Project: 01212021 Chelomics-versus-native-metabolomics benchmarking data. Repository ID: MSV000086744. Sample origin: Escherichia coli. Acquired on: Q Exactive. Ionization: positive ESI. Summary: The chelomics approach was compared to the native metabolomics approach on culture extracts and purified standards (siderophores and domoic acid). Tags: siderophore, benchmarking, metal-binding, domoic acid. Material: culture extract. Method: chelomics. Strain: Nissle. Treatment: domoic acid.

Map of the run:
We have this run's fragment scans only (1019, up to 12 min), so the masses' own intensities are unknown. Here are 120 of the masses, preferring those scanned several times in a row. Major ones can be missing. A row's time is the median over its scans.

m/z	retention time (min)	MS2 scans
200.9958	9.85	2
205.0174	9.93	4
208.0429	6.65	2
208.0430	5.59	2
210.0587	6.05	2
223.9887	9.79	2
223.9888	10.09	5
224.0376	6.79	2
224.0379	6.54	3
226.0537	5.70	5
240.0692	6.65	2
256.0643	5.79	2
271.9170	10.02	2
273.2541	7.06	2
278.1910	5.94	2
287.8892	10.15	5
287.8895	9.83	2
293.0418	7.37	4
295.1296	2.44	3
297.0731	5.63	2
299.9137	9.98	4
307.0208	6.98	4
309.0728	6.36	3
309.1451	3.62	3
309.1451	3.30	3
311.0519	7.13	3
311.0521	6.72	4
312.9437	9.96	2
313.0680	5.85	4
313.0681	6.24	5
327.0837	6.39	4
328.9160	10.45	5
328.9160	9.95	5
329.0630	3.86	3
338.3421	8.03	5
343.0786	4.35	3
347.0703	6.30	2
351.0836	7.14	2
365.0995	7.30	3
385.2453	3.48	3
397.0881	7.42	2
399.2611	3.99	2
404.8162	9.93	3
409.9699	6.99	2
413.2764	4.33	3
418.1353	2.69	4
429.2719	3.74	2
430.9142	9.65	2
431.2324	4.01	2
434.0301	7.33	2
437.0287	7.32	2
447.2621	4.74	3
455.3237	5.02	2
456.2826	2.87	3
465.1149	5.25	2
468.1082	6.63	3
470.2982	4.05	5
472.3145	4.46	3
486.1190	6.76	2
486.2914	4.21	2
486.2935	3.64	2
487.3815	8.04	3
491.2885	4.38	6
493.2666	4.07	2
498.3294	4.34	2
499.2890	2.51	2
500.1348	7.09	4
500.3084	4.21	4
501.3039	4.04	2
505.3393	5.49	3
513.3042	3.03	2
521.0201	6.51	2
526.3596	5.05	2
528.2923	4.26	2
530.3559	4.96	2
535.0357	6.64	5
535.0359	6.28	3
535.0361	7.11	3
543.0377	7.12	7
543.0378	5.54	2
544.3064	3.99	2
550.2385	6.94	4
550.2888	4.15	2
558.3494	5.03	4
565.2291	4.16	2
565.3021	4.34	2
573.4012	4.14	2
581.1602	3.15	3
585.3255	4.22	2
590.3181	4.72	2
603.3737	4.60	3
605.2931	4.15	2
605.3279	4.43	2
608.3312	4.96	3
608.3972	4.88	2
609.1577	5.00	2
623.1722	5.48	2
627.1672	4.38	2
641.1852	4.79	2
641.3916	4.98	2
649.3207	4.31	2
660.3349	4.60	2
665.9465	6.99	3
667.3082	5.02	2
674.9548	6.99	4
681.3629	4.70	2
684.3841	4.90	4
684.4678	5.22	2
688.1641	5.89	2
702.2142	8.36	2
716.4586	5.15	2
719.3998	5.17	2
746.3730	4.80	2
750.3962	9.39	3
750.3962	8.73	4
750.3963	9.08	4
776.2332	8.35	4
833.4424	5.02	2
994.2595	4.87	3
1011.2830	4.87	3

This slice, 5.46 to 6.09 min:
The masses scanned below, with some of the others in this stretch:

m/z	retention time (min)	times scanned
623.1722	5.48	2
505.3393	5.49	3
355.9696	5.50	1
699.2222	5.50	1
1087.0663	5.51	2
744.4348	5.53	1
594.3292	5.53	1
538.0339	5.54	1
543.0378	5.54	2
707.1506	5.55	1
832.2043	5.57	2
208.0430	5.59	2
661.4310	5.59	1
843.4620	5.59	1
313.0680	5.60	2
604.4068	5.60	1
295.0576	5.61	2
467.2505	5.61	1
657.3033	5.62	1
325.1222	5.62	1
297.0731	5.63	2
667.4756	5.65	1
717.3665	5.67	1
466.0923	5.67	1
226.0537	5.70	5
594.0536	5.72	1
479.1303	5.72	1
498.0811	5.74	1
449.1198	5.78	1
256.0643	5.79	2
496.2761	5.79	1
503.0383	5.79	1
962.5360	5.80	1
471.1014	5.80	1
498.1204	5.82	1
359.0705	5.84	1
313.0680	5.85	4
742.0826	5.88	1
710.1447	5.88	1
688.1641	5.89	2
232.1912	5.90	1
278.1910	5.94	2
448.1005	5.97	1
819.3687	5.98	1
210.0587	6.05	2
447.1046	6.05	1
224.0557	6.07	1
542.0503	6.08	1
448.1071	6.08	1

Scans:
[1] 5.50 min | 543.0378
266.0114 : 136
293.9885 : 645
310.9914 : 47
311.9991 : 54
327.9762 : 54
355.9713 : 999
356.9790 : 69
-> Likely inorganic or metal-containing ion.

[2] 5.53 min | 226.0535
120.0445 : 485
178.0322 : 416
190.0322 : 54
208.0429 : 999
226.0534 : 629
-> Likely formula C10H11NO3S ([M+H]+, ion C10H12NO3S+).
Ranked candidates for C10H11NO3S [M+H]+: 5% OCC1N=C(c2ccccc2O)SC1O (in silico) | 4% Oc1ccccc1C1=NC(C(O)O)CS1 (in silico) | 3% OCC1(O)CSC(c2ccccc2O)=N1 (in silico) | 88% none of these

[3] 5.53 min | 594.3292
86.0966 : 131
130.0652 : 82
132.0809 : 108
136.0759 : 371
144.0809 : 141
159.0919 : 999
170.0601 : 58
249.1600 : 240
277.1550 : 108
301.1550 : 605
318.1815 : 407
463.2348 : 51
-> Likely formula C32H43N5O6 ([M+H]+, ion C32H44N5O6+).
Ranked candidates for C32H43N5O6 [M+H]+: 6% CC(C)CC(NC(=O)C(Cc1c[nH]c2ccccc12)NC(=O)C(CC(C)C)NC(=O)C(N)Cc1ccc(O)cc1)C(=O)O (in silico) | 4% CCC(C)C(NC(=O)C(Cc1c[nH]c2ccccc12)NC(=O)C(CC(C)C)NC(=O)C(N)Cc1ccc(O)cc1)C(=O)O (in silico) | 90% none of these

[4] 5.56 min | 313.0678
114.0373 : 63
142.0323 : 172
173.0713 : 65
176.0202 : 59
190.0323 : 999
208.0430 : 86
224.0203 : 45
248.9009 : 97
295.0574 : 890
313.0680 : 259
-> Likely formula C13H16N2O3S2 ([M+H]+, ion C13H17N2O3S2+).
Ranked candidates for C13H16N2O3S2 [M+H]+: 18% Oc1ccccc1C1=NC(C2NC(C(O)O)CS2)CS1 (in silico) | 82% none of these

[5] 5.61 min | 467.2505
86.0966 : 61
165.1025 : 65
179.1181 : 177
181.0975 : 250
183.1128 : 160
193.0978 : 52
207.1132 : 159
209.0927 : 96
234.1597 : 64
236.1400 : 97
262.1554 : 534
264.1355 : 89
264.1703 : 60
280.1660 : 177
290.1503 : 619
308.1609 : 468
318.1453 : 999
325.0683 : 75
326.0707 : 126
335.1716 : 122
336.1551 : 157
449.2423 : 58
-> Ion formula C22H35N4O7+; adduct and structure open.

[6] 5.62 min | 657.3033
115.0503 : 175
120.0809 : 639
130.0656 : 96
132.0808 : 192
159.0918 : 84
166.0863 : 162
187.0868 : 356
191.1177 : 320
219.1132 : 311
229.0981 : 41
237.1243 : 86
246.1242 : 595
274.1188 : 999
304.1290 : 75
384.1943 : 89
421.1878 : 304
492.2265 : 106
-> Likely formula C35H40N6O7 ([M+H]+, ion C35H41N6O7+).
Ranked candidates for C35H40N6O7 [M+H]+: 20% CC(NC(=O)C(Cc1ccccc1)NC(=O)C(Cc1c[nH]c2ccccc12)NC(=O)C(N)CO)C(=O)NC(Cc1ccccc1)C(=O)O (in silico) | 80% none of these

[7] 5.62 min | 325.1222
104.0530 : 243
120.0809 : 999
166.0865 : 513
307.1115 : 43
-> Likely N-formylmethionylphenylalanine, CSCCC(NC=O)C(=O)NC(Cc1ccccc1)C(=O)O or a close isomer (C15H20N2O4S, [M+H]+).

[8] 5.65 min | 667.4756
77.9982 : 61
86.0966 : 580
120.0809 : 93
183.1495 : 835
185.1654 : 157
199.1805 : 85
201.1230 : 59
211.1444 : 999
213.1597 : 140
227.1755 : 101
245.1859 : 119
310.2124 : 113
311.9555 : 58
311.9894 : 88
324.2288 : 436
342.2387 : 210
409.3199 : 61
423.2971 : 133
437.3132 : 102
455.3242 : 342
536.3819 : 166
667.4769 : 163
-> Likely formula C34H62N6O7 ([M+H]+, ion C34H63N6O7+).

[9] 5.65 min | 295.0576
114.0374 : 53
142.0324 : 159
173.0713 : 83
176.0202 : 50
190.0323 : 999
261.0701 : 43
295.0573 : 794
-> Likely formula C13H14N2O2S2 ([M+H]+, ion C13H15N2O2S2+).
Ranked candidates for C13H14N2O2S2 [M+H]+: 20% O=CC1CSC(C2CSC(c3ccccc3O)=N2)N1 (in silico) | 80% none of these

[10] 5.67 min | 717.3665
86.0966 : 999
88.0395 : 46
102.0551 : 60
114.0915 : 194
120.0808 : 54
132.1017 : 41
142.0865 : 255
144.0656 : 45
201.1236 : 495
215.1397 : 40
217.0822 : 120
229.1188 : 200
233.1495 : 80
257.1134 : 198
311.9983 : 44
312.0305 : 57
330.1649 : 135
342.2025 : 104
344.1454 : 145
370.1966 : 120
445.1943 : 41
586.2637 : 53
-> Fragments with one fitting formula: 142.0865 C7H12NO2+, 120.0808 C8H10N+, 114.0915 C6H12NO+, 102.0551 C4H8NO2+, 86.0966 C5H12N+. Often a marker: 86.0966 (leucine or isoleucine immonium); isomers are possible.

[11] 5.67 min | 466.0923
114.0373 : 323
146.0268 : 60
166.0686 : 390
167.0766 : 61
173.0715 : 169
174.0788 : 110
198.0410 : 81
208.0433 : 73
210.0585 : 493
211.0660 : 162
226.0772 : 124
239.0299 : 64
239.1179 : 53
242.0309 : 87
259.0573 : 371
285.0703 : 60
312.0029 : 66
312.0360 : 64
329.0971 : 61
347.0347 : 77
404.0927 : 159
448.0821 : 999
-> Level 4: C18H15F3N7O3S+.

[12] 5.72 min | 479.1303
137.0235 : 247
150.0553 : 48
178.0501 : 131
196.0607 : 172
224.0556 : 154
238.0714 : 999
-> Ion formula C21H23N2O11+; adduct and structure open.

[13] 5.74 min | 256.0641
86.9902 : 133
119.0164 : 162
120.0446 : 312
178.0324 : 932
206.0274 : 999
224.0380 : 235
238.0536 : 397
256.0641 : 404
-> Likely formula C11H13NO4S ([M+H]+, ion C11H14NO4S+).

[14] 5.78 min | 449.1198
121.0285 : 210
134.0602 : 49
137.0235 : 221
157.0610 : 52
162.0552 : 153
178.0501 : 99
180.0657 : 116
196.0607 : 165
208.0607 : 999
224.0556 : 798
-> Likely formula C20H20N2O10 ([M+H]+, ion C20H21N2O10+).

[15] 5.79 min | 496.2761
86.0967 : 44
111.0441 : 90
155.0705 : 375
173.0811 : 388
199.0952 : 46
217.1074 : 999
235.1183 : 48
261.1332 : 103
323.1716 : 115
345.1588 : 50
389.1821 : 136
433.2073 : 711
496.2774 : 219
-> Likely formula C22H38O11 ([M+NH4]+, ion C22H42NO11+).

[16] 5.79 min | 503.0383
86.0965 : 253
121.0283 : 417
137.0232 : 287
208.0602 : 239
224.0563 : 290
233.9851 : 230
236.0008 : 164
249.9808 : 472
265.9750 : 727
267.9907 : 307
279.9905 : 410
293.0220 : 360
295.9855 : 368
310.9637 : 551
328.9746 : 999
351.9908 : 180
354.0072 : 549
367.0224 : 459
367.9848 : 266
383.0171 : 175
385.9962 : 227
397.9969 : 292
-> Likely metal adduct ion.

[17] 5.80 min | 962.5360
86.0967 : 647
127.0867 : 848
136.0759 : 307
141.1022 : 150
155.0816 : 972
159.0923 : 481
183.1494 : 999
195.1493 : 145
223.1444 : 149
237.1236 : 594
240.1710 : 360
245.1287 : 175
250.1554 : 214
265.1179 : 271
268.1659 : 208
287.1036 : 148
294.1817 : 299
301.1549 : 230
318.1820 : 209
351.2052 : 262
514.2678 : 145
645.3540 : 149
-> Likely formula C49H71N9O11 ([M+H]+, ion C49H72N9O11+).

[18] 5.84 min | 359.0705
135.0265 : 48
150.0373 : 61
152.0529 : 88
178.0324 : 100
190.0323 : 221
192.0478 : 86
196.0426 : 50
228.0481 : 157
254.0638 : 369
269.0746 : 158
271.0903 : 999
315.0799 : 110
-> Formula candidates: C17H15N2O5S+, score 0.81. The first would be C17H14N2O5S as [M+H]+. Neutral losses: CO2 to 315.0799.

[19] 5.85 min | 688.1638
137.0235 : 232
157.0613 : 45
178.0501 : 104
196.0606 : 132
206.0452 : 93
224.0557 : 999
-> [M+H]+ of C30H29N3O16, probably apo-Enterobactin, O=C(NC(COC(=O)C(COC(=O)C(CO)NC(=O)c1cccc(O)c1O)NC(=O)c1cccc(O)c1O)C(=O)O)c1cccc(O)c1O.
Ranked candidates for C30H29N3O16 [M+H]+: 72% apo-Enterobactin, O=C(NC(COC(=O)C(COC(=O)C(CO)NC(=O)c1cccc(O)c1O)NC(=O)c1cccc(O)c1O)C(=O)O)c1cccc(O)c1O | 6% O=C(NC(CO)C(=O)N(C(=O)c1cccc(O)c1O)C(CO)C(=O)N(C(=O)c1cccc(O)c1O)C(CO)C(=O)O)c1cccc(O)c1O | 5% O=C(NC(CO)C(=O)OCC(NC(=O)c1cccc(O)c1O)C(=O)OC(=O)C(CO)NC(=O)c1cccc(O)c1O)c1cccc(O)c1O | 17% none of these

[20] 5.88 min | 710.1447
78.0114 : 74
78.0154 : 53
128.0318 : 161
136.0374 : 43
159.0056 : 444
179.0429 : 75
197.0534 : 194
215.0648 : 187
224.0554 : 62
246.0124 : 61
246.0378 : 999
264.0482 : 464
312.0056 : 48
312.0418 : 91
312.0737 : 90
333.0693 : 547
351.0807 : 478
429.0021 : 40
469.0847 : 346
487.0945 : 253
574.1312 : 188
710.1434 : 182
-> Comes out with scan 19, and together they fit one molecule, C30H29N3O16, as [M+H]+ there and [M+Na]+ here. [M+Na]+ of C30H29N3O16, probably apo-Enterobactin, O=C(NC(COC(=O)C(COC(=O)C(CO)NC(=O)c1cccc(O)c1O)NC(=O)c1cccc(O)c1O)C(=O)O)c1cccc(O)c1O. Likely class: Peptidomimetics.
Ranked candidates for C30H29N3O16 [M+Na]+: 74% apo-Enterobactin, O=C(NC(COC(=O)C(COC(=O)C(CO)NC(=O)c1cccc(O)c1O)NC(=O)c1cccc(O)c1O)C(=O)O)c1cccc(O)c1O | 6% O=C(NC(CO)C(=O)OCC(NC(=O)c1cccc(O)c1O)C(=O)OC(=O)C(CO)NC(=O)c1cccc(O)c1O)c1cccc(O)c1O | 3% O=C(NC(CO)C(=O)N(C(=O)c1cccc(O)c1O)C(CO)C(=O)N(C(=O)c1cccc(O)c1O)C(CO)C(=O)O)c1cccc(O)c1O | 17% none of these

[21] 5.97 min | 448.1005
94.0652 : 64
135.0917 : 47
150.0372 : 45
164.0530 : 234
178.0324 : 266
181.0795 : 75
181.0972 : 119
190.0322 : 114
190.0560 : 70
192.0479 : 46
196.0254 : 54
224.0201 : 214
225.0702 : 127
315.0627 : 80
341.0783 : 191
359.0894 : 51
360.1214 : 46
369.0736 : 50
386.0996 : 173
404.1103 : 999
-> Formula candidates: C20H22N3O5S2+, score 0.73. The first would be C20H21N3O5S2 as [M+H]+. Neutral losses: CO2 to 404.1103. Fragments with one fitting formula: 94.0652 C6H8N+.

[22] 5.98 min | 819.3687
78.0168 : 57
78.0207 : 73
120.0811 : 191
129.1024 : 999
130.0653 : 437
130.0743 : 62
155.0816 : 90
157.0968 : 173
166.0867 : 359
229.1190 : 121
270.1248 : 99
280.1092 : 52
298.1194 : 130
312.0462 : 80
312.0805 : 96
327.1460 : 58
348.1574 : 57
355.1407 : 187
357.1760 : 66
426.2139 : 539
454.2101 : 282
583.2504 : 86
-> Likely formula C40H50N8O11 ([M+H]+, ion C40H51N8O11+).
Ranked candidates for C40H50N8O11 [M+H]+: 13% CC(NC(=O)C(CCC(=O)O)NC(=O)C(NC(=O)CNC(=O)C(Cc1c[nH]c2ccccc12)NC(=O)C1CCC(=O)N1)C(C)C)C(=O)NC(Cc1ccccc1)C(=O)O (in silico) | 87% none of these

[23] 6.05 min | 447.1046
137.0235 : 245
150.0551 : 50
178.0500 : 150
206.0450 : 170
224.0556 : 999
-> Best ion formula, uncertain: C20H19N2O10+.

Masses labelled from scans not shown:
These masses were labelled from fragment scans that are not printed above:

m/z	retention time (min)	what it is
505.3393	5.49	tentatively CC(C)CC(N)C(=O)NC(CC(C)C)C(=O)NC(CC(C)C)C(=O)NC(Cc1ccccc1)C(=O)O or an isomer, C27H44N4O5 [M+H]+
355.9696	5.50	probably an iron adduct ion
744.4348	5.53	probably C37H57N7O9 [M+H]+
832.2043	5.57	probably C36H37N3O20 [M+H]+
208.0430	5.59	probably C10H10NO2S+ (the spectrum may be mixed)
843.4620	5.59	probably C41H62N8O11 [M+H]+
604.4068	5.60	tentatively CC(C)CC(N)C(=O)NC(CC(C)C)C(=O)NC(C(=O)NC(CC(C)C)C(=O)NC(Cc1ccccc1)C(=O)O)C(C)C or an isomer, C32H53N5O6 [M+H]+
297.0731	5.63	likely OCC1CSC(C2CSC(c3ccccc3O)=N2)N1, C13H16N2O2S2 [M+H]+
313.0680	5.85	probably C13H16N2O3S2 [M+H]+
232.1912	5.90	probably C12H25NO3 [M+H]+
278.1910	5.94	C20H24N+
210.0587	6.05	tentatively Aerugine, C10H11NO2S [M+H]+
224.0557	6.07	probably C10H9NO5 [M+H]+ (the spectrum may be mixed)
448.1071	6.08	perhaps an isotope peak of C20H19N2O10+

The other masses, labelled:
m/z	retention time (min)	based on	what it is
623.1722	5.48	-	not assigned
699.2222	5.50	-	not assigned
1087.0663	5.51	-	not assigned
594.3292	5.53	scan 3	probably C32H43N5O6 [M+H]+
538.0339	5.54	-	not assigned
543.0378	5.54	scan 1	probably an inorganic or metal-containing ion
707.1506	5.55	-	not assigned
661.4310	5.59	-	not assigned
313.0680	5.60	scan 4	probably C13H16N2O3S2 [M+H]+
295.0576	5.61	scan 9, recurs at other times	probably C13H14N2O2S2 [M+H]+ (perhaps background, or a peak's tail)
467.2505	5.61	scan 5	C22H35N4O7+
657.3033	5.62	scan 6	probably C35H40N6O7 [M+H]+
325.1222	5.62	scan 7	likely N-formylmethionylphenylalanine or an isomer, C15H20N2O4S [M+H]+
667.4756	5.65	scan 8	probably C34H62N6O7 [M+H]+
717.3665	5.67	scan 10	not assigned
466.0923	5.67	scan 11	C18H15F3N7O3S+
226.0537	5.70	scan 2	probably C10H11NO3S [M+H]+
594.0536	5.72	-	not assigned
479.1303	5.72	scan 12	C21H23N2O11+
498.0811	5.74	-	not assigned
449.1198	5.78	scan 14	probably C20H20N2O10 [M+H]+
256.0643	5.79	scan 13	probably C11H13NO4S [M+H]+
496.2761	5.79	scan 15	probably C22H38O11 [M+NH4]+
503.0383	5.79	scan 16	probably a metal adduct ion
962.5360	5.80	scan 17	probably C49H71N9O11 [M+H]+
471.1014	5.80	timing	probably [M+Na]+ of the molecule that gives 449.1198 (C20H20N2O10)
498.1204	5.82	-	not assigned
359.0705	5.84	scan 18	not assigned
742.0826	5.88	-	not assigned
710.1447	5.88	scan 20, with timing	probably [M+Na]+ of the molecule that gives 688.1641 (likely apo-Enterobactin)
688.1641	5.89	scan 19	likely apo-Enterobactin, C30H29N3O16 [M+H]+
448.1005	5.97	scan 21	not assigned
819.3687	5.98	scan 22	probably C40H50N8O11 [M+H]+
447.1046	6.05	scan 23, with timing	probably [2M+H]+ of the molecule that gives 224.0557 (C10H9NO5)
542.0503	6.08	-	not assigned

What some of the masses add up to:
- At 5.78 min, 2 masses probably come from one molecule, C20H20N2O10: 449.1198 [M+H]+ and 471.1014 [M+Na]+.
- At 5.89 min, 2 masses probably come from one molecule, likely apo-Enterobactin (C30H29N3O16): 688.1641 [M+H]+ and 710.1447 [M+Na]+.
- At 6.07 min, 2 masses probably come from one molecule, C10H9NO5: 224.0557 [M+H]+ and 447.1046 [2M+H]+.